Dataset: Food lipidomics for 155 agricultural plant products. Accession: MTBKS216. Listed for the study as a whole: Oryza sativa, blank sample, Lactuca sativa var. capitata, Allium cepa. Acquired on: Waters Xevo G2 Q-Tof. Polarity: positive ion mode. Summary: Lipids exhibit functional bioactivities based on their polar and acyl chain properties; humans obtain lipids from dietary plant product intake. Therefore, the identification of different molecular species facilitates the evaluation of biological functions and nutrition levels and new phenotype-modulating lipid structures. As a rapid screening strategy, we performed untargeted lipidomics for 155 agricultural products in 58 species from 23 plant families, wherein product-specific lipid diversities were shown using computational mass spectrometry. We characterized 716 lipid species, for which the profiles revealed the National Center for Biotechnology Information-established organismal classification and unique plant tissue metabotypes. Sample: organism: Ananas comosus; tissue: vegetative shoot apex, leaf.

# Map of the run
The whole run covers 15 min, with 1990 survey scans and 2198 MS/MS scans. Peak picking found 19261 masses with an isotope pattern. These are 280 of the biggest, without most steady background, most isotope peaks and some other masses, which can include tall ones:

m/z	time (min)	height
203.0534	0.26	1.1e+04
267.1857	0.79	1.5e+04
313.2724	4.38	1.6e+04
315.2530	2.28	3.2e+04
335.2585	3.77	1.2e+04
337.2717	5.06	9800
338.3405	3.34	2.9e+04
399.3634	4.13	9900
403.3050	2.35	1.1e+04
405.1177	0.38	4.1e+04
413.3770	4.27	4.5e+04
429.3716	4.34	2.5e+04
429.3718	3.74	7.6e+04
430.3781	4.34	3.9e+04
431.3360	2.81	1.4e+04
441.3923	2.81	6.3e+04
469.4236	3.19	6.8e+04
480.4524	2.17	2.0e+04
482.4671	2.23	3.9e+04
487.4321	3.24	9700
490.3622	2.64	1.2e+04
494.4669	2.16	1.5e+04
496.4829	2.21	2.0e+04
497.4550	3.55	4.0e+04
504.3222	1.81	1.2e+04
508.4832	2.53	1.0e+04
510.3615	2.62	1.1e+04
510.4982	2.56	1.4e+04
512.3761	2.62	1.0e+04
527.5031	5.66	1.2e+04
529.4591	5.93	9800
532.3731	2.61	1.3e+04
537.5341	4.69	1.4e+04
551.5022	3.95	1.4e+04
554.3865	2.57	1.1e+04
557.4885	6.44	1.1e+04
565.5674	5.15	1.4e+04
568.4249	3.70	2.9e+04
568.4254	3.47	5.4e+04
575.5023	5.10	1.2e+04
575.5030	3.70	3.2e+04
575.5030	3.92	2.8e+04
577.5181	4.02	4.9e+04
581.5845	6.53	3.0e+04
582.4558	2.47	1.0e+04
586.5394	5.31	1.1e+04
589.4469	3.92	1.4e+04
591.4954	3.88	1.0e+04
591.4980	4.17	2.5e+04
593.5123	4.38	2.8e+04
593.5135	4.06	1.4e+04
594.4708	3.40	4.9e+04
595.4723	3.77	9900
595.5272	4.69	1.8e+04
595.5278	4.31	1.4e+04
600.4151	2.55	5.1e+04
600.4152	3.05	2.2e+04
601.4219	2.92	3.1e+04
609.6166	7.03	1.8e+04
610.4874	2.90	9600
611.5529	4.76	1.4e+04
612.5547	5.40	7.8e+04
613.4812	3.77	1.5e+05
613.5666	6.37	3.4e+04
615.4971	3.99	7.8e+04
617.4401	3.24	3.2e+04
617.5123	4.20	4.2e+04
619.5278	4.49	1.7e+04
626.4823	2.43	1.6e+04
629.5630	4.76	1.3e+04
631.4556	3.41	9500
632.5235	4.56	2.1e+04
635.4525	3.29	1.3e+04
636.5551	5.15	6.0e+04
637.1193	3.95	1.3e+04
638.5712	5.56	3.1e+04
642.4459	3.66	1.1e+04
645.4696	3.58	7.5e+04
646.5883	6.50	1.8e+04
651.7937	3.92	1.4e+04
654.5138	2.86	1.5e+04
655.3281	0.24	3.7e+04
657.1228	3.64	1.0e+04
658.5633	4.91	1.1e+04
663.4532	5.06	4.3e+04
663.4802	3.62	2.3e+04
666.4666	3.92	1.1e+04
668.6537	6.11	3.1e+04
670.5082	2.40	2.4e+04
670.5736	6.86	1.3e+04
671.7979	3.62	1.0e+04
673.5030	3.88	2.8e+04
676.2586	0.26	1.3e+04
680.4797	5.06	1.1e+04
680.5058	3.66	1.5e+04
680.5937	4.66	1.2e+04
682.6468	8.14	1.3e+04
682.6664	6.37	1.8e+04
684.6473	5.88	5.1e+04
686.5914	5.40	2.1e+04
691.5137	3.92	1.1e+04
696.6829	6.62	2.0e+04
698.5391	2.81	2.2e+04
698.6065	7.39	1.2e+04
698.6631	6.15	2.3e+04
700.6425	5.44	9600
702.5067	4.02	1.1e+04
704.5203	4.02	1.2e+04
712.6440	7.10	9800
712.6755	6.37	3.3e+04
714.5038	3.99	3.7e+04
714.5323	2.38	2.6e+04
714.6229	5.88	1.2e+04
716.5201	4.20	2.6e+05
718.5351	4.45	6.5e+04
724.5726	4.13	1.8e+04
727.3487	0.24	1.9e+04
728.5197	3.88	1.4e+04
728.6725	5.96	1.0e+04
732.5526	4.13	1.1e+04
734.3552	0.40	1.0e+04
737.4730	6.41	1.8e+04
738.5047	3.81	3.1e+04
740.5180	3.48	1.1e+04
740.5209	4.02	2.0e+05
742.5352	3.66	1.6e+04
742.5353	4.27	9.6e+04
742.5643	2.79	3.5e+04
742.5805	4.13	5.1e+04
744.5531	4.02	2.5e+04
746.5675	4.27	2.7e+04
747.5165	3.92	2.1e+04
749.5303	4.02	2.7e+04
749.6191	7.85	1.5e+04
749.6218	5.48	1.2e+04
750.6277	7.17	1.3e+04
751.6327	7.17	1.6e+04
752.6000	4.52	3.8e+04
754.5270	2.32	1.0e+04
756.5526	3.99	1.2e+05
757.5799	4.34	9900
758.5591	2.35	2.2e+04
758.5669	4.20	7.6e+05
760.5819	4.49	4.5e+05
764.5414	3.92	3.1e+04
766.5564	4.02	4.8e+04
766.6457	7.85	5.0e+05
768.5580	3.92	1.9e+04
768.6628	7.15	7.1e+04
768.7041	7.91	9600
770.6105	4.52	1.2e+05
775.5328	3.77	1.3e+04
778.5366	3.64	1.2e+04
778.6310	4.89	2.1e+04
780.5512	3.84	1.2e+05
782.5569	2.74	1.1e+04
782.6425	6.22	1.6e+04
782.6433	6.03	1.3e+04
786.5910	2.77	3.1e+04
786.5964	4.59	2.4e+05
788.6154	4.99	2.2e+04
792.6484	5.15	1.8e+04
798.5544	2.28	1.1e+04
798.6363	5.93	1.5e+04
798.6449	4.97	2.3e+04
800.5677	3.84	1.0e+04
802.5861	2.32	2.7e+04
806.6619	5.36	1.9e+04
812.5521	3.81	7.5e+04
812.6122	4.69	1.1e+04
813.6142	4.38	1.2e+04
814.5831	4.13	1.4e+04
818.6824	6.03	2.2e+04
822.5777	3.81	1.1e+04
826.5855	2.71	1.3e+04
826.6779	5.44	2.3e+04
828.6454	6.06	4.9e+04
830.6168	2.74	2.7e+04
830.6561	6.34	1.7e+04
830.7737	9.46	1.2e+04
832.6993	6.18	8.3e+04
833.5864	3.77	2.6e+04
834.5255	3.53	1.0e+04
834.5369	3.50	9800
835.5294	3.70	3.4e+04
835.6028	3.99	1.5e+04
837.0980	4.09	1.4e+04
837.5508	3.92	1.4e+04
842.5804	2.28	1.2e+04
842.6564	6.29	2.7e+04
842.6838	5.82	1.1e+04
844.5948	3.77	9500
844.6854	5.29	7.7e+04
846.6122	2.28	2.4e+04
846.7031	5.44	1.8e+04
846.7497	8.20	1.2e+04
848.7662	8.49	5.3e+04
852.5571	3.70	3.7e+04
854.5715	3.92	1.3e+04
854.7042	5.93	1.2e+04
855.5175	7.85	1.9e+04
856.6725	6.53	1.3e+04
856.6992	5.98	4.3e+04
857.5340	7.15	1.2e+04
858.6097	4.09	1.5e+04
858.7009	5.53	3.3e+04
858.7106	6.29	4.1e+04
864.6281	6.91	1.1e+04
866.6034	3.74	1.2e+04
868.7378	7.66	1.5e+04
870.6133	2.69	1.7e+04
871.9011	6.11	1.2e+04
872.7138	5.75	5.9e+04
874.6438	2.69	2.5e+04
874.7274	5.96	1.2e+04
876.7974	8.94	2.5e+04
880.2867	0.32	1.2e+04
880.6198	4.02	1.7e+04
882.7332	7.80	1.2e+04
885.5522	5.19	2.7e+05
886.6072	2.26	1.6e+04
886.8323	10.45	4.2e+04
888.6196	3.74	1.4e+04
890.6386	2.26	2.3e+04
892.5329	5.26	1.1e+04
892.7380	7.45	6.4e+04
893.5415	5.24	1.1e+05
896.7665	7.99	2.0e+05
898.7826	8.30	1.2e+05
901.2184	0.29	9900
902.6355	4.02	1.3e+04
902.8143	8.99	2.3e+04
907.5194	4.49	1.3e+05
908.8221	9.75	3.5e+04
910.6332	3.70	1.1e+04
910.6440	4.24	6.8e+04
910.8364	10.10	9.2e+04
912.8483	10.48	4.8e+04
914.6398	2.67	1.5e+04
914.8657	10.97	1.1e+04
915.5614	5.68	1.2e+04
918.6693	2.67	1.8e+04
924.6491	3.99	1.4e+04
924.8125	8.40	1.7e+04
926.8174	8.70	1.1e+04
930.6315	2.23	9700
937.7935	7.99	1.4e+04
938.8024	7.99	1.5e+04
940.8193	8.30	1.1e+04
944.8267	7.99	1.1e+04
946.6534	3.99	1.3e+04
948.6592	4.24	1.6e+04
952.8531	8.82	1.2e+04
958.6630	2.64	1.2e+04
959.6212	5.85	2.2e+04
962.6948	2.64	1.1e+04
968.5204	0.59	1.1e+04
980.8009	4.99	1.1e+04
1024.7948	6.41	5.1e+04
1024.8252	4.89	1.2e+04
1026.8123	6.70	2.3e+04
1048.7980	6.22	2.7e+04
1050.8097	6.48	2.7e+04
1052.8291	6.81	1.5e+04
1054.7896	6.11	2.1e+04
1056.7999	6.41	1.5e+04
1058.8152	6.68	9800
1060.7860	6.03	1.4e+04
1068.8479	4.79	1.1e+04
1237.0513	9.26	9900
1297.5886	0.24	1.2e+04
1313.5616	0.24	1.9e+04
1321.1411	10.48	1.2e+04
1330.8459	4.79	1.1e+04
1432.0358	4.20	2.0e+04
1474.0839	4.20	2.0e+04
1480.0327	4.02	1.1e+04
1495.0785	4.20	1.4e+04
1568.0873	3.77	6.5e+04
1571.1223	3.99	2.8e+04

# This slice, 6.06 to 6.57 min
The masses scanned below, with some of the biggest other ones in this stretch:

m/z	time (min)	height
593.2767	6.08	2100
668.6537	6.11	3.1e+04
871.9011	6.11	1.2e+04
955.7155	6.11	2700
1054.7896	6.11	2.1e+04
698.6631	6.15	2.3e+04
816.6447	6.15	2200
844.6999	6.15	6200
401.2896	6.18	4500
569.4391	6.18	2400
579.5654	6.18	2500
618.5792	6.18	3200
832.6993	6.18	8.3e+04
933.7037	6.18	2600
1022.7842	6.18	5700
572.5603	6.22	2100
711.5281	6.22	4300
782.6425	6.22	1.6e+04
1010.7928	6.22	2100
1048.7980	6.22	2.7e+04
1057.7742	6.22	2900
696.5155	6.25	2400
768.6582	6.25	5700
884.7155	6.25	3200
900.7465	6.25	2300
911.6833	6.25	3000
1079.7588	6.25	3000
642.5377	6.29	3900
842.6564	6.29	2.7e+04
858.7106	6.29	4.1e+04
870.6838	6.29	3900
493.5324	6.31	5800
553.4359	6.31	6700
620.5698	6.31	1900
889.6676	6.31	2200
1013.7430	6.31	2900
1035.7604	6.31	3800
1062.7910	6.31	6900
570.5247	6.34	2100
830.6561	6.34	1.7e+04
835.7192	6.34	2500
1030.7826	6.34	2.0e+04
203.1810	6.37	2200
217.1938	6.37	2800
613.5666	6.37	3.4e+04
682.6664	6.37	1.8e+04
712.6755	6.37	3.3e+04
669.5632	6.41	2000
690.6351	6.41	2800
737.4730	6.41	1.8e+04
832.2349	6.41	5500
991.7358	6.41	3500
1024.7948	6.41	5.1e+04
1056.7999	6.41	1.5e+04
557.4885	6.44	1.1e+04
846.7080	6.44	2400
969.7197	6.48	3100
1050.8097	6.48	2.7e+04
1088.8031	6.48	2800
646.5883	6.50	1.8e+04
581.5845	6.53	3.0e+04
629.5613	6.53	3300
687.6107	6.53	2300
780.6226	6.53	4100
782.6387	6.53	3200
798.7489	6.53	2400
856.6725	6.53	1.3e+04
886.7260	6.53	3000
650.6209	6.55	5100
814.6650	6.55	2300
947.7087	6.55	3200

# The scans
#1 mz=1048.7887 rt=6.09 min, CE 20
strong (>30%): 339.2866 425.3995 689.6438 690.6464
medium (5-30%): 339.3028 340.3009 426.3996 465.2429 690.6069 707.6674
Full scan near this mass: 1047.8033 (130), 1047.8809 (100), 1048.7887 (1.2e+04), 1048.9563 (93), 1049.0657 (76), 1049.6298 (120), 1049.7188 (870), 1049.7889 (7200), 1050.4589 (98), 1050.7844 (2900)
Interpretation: Formula only (level 4): ion C57H110NO15+; adduct uncertain.
Assigned peaks: 690.6069 C43H80NO5+; 689.6438 C45H85O4+; 465.2429 C32H33O3+; 425.3995 C27H53O3+; 340.3009 C24H38N+; 339.3028 C25H39+

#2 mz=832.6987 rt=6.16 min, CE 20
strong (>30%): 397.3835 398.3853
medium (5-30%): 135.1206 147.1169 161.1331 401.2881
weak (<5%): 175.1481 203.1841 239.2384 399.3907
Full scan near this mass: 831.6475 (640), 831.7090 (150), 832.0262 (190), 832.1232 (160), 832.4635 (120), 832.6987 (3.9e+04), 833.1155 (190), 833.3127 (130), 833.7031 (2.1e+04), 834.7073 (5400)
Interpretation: [M+NH4]+ of Sitoindoside I (C51H90O7); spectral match. CCCCCCCCCCCCCCCC(=O)OCC1OC(OC2CCC3(C)C(=CCC4C3CCC3(C)C(C(C)CCC(CC)C(C)C)CCC43)C2)C(O)C(O)C1O Branching and double-bond position are not determined by this spectrum. Compound class: Lipids and lipid-like molecules > Steroids and steroid derivatives.
Assigned peaks: 401.2881 C22H41O6+; 397.3835 C29H49+; 239.2384 C16H31O+; 175.1481 C13H19+; 161.1331 C12H17+; 147.1169 C11H15+

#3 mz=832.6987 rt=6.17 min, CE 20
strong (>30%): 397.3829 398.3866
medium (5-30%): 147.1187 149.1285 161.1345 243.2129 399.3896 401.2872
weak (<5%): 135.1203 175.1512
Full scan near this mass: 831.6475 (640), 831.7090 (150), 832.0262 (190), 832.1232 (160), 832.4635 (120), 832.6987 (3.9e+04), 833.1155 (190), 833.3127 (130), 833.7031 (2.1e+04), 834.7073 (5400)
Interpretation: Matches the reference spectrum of Sitoindoside I. Formula C51H90O7, ion [M+NH4]+, structure CCCCCCCCCCCCCCCC(=O)OCC1OC(OC2CCC3(C)C(=CCC4C3CCC3(C)C(C(C)CCC(CC)C(C)C)CCC43)C2)C(O)C(O)C1O. Chain isomers are possible. Belongs to Lipids and lipid-like molecules > Steroids and steroid derivatives.
Assigned peaks: 401.2872 C22H41O6+; 397.3829 C29H49+

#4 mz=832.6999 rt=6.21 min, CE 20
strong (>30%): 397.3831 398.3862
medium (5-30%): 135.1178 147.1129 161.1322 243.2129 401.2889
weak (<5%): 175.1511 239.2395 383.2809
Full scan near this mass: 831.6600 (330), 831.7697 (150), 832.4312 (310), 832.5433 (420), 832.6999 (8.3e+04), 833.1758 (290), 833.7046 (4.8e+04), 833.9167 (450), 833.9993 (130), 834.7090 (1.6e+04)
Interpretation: C51H90O7, seen as [M+NH4]+. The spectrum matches Sitoindoside I, CCCCCCCCCCCCCCCC(=O)OCC1OC(OC2CCC3(C)C(=CCC4C3CCC3(C)C(C(C)CCC(CC)C(C)C)CCC43)C2)C(O)C(O)C1O (MSI level 2). Branching and double-bond position are not determined by this spectrum.
Assigned peaks: 401.2889 C22H41O6+; 397.3831 C29H49+; 383.2809 C22H39O5+; 161.1322 C12H17+; 135.1178 C10H15+

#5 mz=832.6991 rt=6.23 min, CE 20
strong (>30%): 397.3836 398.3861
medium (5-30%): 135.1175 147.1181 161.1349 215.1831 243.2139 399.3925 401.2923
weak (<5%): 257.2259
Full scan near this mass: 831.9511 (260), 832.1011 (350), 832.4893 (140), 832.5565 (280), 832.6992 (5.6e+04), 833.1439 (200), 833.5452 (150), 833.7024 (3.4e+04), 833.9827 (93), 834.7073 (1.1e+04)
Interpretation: Neutral formula C51H90O7 ([M+NH4]+); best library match Sitoindoside I, SMILES CCCCCCCCCCCCCCCC(=O)OCC1OC(OC2CCC3(C)C(=CCC4C3CCC3(C)C(C(C)CCC(CC)C(C)C)CCC43)C2)C(O)C(O)C1O. Chain, branch and double-bond positions are not determined.
Assigned peaks: 397.3836 C29H49+; 257.2259 C19H29+; 135.1175 C10H15+

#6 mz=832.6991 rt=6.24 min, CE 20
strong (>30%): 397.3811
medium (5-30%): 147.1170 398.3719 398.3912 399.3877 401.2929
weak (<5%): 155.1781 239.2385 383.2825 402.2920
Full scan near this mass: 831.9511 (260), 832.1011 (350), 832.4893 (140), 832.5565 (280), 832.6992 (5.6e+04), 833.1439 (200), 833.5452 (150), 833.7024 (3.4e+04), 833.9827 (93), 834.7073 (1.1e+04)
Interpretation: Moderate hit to Sitoindoside I, O=C(CCCCCCCCCCCCCCC)OCC1OC(OC2CCC3(C)C(=CCC4C3CCC3(C)C(C(C)CCC(CC)C(C)C)CCC43)C2)C(O)C(O)C1O; C51H90O7 as [M+NH4]+. The formula is firmer than the structure. Chain isomers are possible. Class: Steroids and steroid derivatives.
Assigned peaks: 398.3912 C29H50+•; 397.3811 C29H49+; 239.2385 C16H31O+; 147.1170 C11H15+

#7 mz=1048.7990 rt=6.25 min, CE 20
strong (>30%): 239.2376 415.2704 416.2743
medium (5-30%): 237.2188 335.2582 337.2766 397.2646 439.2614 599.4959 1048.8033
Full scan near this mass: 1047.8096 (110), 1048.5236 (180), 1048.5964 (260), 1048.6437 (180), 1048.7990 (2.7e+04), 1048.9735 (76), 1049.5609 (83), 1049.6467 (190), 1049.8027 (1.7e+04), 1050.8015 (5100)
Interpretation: Ion formula C61H110NO12+; adduct and structure open. Likely class: Organooxygen compounds.
Assigned peaks: 1048.8033 C61H110NO12+ (precursor); 439.2614 C31H35O2+; 415.2704 C22H39O7+; 337.2766 C24H35N+•; 335.2582 C21H35O3+; 239.2376 C16H31O+

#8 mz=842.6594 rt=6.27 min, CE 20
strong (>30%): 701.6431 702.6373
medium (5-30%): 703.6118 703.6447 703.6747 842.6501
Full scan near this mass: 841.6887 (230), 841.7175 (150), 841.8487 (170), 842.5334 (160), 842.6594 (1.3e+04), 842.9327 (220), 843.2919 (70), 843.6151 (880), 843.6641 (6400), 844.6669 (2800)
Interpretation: Fragments are those of a phosphatidylethanolamine. Mass fits PE 43:2, C48H92NO8P, as [M+H]+.
Assigned peaks: 702.6373 C45H84NO4+; 701.6431 C46H85O4+

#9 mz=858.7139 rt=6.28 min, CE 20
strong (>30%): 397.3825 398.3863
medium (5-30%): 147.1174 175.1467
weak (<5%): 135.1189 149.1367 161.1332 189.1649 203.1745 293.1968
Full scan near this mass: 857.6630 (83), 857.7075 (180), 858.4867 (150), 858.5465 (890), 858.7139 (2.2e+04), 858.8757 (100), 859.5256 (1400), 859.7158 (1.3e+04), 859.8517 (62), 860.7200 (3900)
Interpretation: [M+NH4]+ of C53H92O7: Sitoindoside II, CCCCCCCCC=CCCCCCCCC(=O)OCC1OC(OC2CCC3(C)C(=CCC4C3CCC3(C)C(C(C)CCC(CC)C(C)C)CCC43)C2)C(O)C(O)C1O, or an isomer much like it. Likely class: Steroids and steroid derivatives.
Possible structures for C53H92O7 [M+NH4]+ (probability): Sitoindoside II, CCCCCCCCC=CCCCCCCCC(=O)OCC1OC(OC2CCC3(C)C(=CCC4C3CCC3(C)C(C(C)CCC(CC)C(C)C)CCC43)C2)C(O)C(O)C1O, p=0.40; something else, p=0.60
Assigned peaks: 397.3825 C29H49+; 293.1968 C14H29O6+; 161.1332 C12H17+; 147.1174 C11H15+

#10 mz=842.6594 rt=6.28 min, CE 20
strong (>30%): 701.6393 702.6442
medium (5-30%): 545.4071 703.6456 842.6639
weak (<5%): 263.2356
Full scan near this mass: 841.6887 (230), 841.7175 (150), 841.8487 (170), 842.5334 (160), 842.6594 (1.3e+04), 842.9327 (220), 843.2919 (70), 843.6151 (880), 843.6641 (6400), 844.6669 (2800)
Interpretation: Fragments are those of a phosphatidylethanolamine. Mass fits PE 43:2, C48H92NO8P, as [M+H]+.

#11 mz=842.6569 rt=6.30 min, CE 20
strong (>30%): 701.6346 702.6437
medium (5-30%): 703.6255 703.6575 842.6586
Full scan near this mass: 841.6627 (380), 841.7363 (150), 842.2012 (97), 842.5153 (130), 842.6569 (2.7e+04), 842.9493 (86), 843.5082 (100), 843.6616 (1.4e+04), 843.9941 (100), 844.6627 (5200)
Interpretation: Ion formula C48H93NO8P+; adduct and structure open.
Assigned peaks: 842.6586 C48H93NO8P+ (precursor); 703.6575 C46H87O4+; 703.6255 C45H83O5+

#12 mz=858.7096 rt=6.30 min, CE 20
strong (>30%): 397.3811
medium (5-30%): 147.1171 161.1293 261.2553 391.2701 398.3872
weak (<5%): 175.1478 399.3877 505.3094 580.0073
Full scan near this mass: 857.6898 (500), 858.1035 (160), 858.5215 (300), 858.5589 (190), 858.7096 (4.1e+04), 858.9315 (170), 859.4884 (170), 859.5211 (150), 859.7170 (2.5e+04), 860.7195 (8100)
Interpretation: [M+NH4]+ of C53H92O7; a weak lead is Sitoindoside II, CCCCCCCCC=CCCCCCCCC(=O)OCC1OC(OC2CCC3(C)C(=CCC4C3CCC3(C)C(C(C)CCC(CC)C(C)C)CCC43)C2)C(O)C(O)C1O or something close to it. Likely class: Steroids and steroid derivatives.
Assigned peaks: 397.3811 C29H49+; 391.2701 C20H39O7+; 175.1478 C13H19+; 147.1171 C11H15+

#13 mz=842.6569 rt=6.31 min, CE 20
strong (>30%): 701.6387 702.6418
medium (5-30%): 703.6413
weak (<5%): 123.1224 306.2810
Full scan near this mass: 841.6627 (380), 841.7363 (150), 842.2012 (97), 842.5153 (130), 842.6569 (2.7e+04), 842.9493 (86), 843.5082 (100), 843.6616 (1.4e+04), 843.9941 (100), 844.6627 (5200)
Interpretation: Level 3: PE 43:2 | C48H92NO8P | [M+H]+.
Assigned peaks: 702.6418 C45H84NO4+; 306.2810 C20H36NO+

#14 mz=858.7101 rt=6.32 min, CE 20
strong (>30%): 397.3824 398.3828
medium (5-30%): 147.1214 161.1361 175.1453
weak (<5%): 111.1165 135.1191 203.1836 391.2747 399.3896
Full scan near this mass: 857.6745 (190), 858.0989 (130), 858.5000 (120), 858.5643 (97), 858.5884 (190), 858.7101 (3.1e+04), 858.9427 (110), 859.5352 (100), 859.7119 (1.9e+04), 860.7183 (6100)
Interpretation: [M+NH4]+ of C53H92O7: Sitoindoside II, CCCCCCCCC=CCCCCCCCC(=O)OCC1OC(OC2CCC3(C)C(=CCC4C3CCC3(C)C(C(C)CCC(CC)C(C)C)CCC43)C2)C(O)C(O)C1O, or an isomer much like it. This scan alone may not settle the call.
Possible structures for C53H92O7 [M+NH4]+ (probability): Sitoindoside II, CCCCCCCCC=CCCCCCCCC(=O)OCC1OC(OC2CCC3(C)C(=CCC4C3CCC3(C)C(C(C)CCC(CC)C(C)C)CCC43)C2)C(O)C(O)C1O, p=0.37; something else, p=0.63
Assigned peaks: 397.3824 C29H49+; 111.1165 C8H15+

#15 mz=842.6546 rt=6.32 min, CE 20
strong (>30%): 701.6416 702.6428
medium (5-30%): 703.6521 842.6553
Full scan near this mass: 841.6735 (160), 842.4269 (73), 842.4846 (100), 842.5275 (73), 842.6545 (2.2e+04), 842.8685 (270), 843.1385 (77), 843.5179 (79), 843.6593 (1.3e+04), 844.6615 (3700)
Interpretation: Ion C48H93NO8P+, likely [M+H]+ of C48H92NO8P; structure open.
Assigned peaks: 842.6553 C48H93NO8P+ (precursor); 702.6428 C45H84NO4+; 701.6416 C46H85O4+

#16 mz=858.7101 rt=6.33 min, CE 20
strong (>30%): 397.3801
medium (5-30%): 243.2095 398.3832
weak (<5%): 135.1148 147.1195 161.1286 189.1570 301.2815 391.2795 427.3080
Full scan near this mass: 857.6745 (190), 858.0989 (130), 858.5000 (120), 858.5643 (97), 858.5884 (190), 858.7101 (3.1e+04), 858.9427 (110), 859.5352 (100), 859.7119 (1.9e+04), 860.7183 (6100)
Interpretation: Ion C53H96NO7+, likely [M+NH4]+ of C53H92O7; structure open. Likely class: Steroids and steroid derivatives.
Assigned peaks: 397.3801 C29H49+; 243.2095 C18H27+

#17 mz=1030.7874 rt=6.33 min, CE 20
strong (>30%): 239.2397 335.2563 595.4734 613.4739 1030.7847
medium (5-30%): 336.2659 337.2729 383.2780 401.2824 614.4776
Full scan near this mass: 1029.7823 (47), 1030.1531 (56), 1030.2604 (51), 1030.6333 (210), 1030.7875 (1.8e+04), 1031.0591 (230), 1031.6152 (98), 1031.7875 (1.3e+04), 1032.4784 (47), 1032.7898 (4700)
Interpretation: Ion formula probably C61H108NO11+. This ion alone may not settle the call.
Assigned peaks: 1030.7847 C61H108NO11+ (precursor); 614.4776 C38H64NO5+; 613.4739 C38H63NO5+•; 595.4734 C39H63O4+; 401.2824 C29H37O+; 383.2780 C22H39O5+; 337.2729 C21H37O3+; 336.2659 C21H36O3+•; 335.2563 C21H35O3+

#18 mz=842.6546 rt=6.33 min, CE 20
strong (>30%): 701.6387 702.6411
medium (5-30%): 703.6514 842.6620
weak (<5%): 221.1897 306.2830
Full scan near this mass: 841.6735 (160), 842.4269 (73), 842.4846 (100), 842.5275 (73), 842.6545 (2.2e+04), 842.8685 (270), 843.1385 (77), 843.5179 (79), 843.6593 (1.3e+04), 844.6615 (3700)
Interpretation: Ion C48H93NO8P+, likely [M+H]+ of C48H92NO8P; structure open.
Assigned peaks: 842.6620 C48H93NO8P+ (precursor); 702.6411 C45H84NO4+

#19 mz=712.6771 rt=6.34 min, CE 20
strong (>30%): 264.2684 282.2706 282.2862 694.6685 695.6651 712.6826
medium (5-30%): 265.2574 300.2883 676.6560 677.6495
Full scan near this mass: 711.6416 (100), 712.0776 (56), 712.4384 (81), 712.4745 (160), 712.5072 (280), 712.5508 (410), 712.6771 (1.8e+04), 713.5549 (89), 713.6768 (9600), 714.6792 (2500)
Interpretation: Ion C44H90NO5+, likely [M+H]+ of C44H89NO5; structure open. This scan alone may not settle the call.
Assigned peaks: 712.6826 C44H90NO5+ (precursor); 694.6685 C44H88NO4+; 676.6560 C44H86NO3+; 300.2883 C18H38NO2+; 264.2684 C18H34N+

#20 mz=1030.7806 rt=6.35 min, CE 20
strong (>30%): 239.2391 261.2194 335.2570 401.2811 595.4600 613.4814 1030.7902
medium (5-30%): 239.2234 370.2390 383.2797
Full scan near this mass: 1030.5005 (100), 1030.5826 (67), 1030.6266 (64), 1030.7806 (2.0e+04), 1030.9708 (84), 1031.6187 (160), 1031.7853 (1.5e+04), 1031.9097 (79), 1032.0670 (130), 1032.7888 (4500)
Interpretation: Unknown.

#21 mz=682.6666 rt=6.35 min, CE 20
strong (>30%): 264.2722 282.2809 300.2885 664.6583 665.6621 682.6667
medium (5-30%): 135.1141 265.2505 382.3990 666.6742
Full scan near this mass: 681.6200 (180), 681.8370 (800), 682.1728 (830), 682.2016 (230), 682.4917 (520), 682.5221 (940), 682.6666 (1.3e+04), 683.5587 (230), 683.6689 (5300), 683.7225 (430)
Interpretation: Ion formula probably C43H88NO4+. This scan alone may not settle the call.
Assigned peaks: 682.6667 C43H88NO4+ (precursor); 664.6583 C43H86NO3+; 300.2885 C18H38NO2+; 282.2809 C18H36NO+

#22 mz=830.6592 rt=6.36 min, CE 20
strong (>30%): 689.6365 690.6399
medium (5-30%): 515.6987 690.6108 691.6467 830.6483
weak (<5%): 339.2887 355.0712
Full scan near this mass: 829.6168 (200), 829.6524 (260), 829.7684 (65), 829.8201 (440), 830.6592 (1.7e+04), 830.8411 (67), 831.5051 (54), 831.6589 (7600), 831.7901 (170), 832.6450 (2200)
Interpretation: Ion C47H93NO8P+, likely [M+H]+ of C47H92NO8P; structure open. Likely class: Glycerophospholipids.
Assigned peaks: 690.6399 C44H84NO4+; 339.2887 C21H39O3+

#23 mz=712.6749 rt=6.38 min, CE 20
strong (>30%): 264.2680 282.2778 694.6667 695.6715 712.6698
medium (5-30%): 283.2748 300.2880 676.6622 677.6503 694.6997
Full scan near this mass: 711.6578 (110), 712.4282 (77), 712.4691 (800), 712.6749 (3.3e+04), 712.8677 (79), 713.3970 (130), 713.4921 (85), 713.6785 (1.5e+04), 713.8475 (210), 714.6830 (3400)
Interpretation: Ion C44H90NO5+, likely [M+H]+ of C44H89NO5; structure open. Likely class: Sphingolipids.
Assigned peaks: 694.6667 C44H88NO4+; 676.6622 C44H86NO3+; 300.2880 C18H38NO2+; 282.2778 C18H36NO+; 264.2680 C18H34N+

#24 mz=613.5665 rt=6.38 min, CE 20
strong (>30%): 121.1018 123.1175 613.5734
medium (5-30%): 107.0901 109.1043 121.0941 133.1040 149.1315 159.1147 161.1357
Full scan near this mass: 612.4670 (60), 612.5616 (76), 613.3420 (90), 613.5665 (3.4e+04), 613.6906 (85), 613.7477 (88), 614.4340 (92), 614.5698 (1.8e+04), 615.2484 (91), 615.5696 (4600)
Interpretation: By mass alone: 123.1175 C9H15+, 121.1018 C9H13+.

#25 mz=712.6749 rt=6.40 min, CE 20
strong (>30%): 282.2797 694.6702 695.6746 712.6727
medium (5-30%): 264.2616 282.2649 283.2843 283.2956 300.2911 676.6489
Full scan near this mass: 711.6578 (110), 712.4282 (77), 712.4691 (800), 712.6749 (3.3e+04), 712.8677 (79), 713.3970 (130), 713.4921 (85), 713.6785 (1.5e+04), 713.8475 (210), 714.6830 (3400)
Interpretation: Ranked ion formulas (unconfirmed): C44H90NO5+ 0.28.

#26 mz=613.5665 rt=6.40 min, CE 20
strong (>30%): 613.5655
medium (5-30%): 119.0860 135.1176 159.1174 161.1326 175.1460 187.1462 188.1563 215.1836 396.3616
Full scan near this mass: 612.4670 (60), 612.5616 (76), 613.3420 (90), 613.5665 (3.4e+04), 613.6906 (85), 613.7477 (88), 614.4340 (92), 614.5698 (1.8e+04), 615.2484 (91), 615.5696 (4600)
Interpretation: By mass alone: 161.1326 C12H17+, 159.1174 C12H15+, 135.1176 C10H15+, 119.0860 C9H11+. Ranked ion formulas (unconfirmed): C40H73N2O2+ 0.10.

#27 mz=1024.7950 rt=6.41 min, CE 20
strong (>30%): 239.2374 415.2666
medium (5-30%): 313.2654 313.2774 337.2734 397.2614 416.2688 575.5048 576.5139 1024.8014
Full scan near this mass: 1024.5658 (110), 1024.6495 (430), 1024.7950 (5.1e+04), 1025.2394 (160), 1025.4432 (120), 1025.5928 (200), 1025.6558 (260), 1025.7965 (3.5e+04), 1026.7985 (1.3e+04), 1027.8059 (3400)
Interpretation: [M+NH4]+ of C59H106O12; a weak lead is CCCCCC=CCC=CCCCCCCCC(=O)OCC(COC1OC(C(=O)O)C(O)C(O)C1OC(=O)CCCCCCCCCCCCCCC)OC(=O)CCCCCCCCCCCCCCC or something close to it.
Assigned peaks: 1024.8014 C59H110NO12+ (precursor); 575.5048 C37H67O4+; 415.2666 C22H39O7+; 337.2734 C21H37O3+; 313.2774 C22H35N+•; 239.2374 C16H31O+

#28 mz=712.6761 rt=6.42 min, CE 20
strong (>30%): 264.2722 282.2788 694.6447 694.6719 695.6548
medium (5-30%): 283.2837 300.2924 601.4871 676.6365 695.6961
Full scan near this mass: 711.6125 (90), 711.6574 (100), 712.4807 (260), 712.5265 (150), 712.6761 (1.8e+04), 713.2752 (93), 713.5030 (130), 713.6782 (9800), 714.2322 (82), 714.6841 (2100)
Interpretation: Tentatively the lipid Cer 44:0;O4 (C44H89NO5, [M+H]+).
Assigned peaks: 695.6548 C44H87O5+; 694.6719 C44H88NO4+; 282.2788 C18H36NO+

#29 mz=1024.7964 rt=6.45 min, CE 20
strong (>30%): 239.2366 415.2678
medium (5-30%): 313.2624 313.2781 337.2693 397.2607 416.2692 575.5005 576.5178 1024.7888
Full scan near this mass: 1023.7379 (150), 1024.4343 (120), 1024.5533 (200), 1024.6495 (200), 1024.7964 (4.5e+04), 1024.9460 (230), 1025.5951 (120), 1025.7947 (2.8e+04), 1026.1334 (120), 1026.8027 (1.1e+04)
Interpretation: Ion C59H110NO12+, likely [M+NH4]+ of C59H106O12; structure open. Likely class: Organooxygen compounds.
Assigned peaks: 576.5178 C33H70NO6+; 575.5005 C37H67O4+; 415.2678 C22H39O7+; 313.2781 C22H35N+•; 239.2366 C16H31O+

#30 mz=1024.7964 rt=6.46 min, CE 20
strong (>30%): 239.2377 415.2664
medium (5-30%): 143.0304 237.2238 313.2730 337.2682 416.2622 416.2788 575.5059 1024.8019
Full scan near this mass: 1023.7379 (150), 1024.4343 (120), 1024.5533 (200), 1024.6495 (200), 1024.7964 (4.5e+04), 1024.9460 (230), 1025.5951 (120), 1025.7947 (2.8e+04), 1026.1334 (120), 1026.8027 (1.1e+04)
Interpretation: Ion C59H110NO12+, likely [M+NH4]+ of C59H106O12; structure open. Likely class: Organooxygen compounds.
Possible structures for C59H106O12 [M+NH4]+ (probability): CCCCCC=CCC=CCCCCCCCC(=O)OCC(COC1OC(C(=O)O)C(O)C(O)C1OC(=O)CCCCCCCCCCCCCCC)OC(=O)CCCCCCCCCCCCCCC, p=0.50; CCCCCC=CCC=CCCCCCCCC(=O)OC(COC(=O)CCCCCCCCCCCCCCC)COC1OC(C(=O)O)C(O)C(O)C1OC(=O)CCCCCCCCCCCCCCC (in silico), p=0.03; something else, p=0.47
Assigned peaks: 1024.8019 C59H110NO12+ (precursor); 575.5059 C37H67O4+; 416.2788 C25H38NO4+; 416.2622 C21H38NO7+; 415.2664 C22H39O7+; 313.2730 C19H37O3+; 239.2377 C16H31O+

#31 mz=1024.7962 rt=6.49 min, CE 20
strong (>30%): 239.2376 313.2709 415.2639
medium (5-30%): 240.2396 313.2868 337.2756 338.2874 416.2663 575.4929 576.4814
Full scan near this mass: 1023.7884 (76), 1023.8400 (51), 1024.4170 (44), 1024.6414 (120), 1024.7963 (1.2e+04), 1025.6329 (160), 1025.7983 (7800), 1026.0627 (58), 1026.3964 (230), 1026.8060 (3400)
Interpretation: Ion C59H110NO12+, likely [M+NH4]+ of C59H106O12; structure open. Likely class: Organooxygen compounds.
Possible structures for C59H106O12 [M+NH4]+ (probability): CCCCCC=CCC=CCCCCCCCC(=O)OCC(COC1OC(C(=O)O)C(O)C(O)C1OC(=O)CCCCCCCCCCCCCCC)OC(=O)CCCCCCCCCCCCCCC, p=0.44; something else, p=0.56
Assigned peaks: 576.4814 C32H66NO7+; 415.2639 C29H35O2+; 337.2756 C21H37O3+; 313.2868 C23H37+; 239.2376 C16H31O+

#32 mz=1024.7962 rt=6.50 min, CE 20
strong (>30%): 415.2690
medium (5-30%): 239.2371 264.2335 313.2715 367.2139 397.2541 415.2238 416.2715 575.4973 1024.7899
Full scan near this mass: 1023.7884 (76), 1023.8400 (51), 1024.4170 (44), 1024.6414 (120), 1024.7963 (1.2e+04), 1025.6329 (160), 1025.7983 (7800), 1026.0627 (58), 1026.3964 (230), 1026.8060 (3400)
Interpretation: Ion C59H110NO12+, likely [M+NH4]+ of C59H106O12; structure open. This scan alone may not settle the call.
Assigned peaks: 415.2690 C22H39O7+; 397.2541 C29H33O+; 264.2335 C17H30NO+; 239.2371 C16H31O+

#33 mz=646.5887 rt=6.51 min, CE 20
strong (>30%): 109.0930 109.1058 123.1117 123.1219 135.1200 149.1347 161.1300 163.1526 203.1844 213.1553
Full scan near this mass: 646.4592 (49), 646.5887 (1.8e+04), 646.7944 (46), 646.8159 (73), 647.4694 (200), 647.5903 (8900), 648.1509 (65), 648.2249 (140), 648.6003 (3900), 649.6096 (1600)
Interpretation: Unknown.

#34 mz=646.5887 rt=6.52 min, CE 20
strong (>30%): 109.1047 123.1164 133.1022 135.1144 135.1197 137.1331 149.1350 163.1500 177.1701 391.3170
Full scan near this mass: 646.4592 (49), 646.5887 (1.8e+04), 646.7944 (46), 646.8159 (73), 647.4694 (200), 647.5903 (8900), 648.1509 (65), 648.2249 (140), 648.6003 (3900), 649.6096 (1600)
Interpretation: By mass alone: 137.1331 C10H17+, 133.1022 C10H13+, 123.1164 C9H15+.

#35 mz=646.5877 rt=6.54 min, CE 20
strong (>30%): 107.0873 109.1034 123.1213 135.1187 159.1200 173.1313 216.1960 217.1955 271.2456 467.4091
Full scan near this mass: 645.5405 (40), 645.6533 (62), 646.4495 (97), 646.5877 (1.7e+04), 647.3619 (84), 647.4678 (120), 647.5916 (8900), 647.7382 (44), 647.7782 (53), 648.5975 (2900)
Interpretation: No confident match or formula.

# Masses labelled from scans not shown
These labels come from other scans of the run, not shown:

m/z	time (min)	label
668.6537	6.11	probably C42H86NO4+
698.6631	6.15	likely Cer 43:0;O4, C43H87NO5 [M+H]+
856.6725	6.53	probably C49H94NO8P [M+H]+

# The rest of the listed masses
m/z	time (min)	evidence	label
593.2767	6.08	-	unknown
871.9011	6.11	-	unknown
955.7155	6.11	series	likely an ethoxylated polymer, in a series 44.026 Da apart in neutral mass
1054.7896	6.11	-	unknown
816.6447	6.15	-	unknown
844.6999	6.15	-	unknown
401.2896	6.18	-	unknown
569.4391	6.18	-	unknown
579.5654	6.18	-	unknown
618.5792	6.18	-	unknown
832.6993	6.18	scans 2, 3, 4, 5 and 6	putatively Sitoindoside I or an isomer, C51H90O7 [M+NH4]+
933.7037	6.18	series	likely an ethoxylated polymer, in a series 44.026 Da apart in neutral mass
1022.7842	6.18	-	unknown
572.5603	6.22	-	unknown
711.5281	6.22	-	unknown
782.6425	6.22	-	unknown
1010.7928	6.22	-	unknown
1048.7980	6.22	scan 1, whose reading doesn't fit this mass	unknown
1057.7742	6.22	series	likely an ethoxylated polymer, in a series 44.026 Da apart in neutral mass
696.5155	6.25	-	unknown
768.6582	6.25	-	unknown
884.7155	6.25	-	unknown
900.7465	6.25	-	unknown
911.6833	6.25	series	likely an ethoxylated polymer, in a series 44.026 Da apart in neutral mass
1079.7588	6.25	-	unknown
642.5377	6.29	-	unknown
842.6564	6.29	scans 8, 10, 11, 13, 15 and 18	PE 43:2, C48H92NO8P [M+H]+
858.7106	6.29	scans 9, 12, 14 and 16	Sitoindoside II or an isomer, C53H92O7 [M+NH4]+
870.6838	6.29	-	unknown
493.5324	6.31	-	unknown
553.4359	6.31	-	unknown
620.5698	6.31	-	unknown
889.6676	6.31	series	likely an ethoxylated polymer, in a series 44.026 Da apart in neutral mass
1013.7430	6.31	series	likely an ethoxylated polymer, in a series 44.026 Da apart in neutral mass
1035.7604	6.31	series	likely an ethoxylated polymer, in a series 44.026 Da apart in neutral mass
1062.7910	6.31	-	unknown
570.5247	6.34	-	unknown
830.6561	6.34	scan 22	probably C47H92NO8P [M+H]+
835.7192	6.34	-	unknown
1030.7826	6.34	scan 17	tentatively C61H108NO11+
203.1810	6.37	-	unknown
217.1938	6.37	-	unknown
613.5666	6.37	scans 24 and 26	unknown
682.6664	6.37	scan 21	tentatively C43H88NO4+
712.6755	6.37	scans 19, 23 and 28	tentatively Cer 44:0;O4, C44H89NO5 [M+H]+
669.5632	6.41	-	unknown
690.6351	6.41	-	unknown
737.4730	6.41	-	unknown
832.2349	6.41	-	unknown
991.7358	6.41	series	likely an ethoxylated polymer, in a series 44.026 Da apart in neutral mass
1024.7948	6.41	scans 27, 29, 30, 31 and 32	tentatively CCCCCC=CCC=CCCCCCCCC(=O)OCC(COC1OC(C(=O)O)C(O)C(O)C1OC(=O)CCCCCCCCCCCCCCC)OC(=O)CCCCCCCCCCCCCCC or an isomer, C59H106O12 [M+NH4]+
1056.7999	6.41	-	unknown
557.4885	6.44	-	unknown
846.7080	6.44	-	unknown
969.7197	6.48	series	likely an ethoxylated polymer, in a series 44.026 Da apart in neutral mass
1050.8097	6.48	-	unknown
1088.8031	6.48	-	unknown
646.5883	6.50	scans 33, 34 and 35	unknown
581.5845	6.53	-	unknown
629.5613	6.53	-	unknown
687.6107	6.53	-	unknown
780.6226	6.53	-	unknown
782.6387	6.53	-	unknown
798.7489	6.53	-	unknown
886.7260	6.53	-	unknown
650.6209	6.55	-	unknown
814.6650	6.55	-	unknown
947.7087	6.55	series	likely an ethoxylated polymer, in a series 44.026 Da apart in neutral mass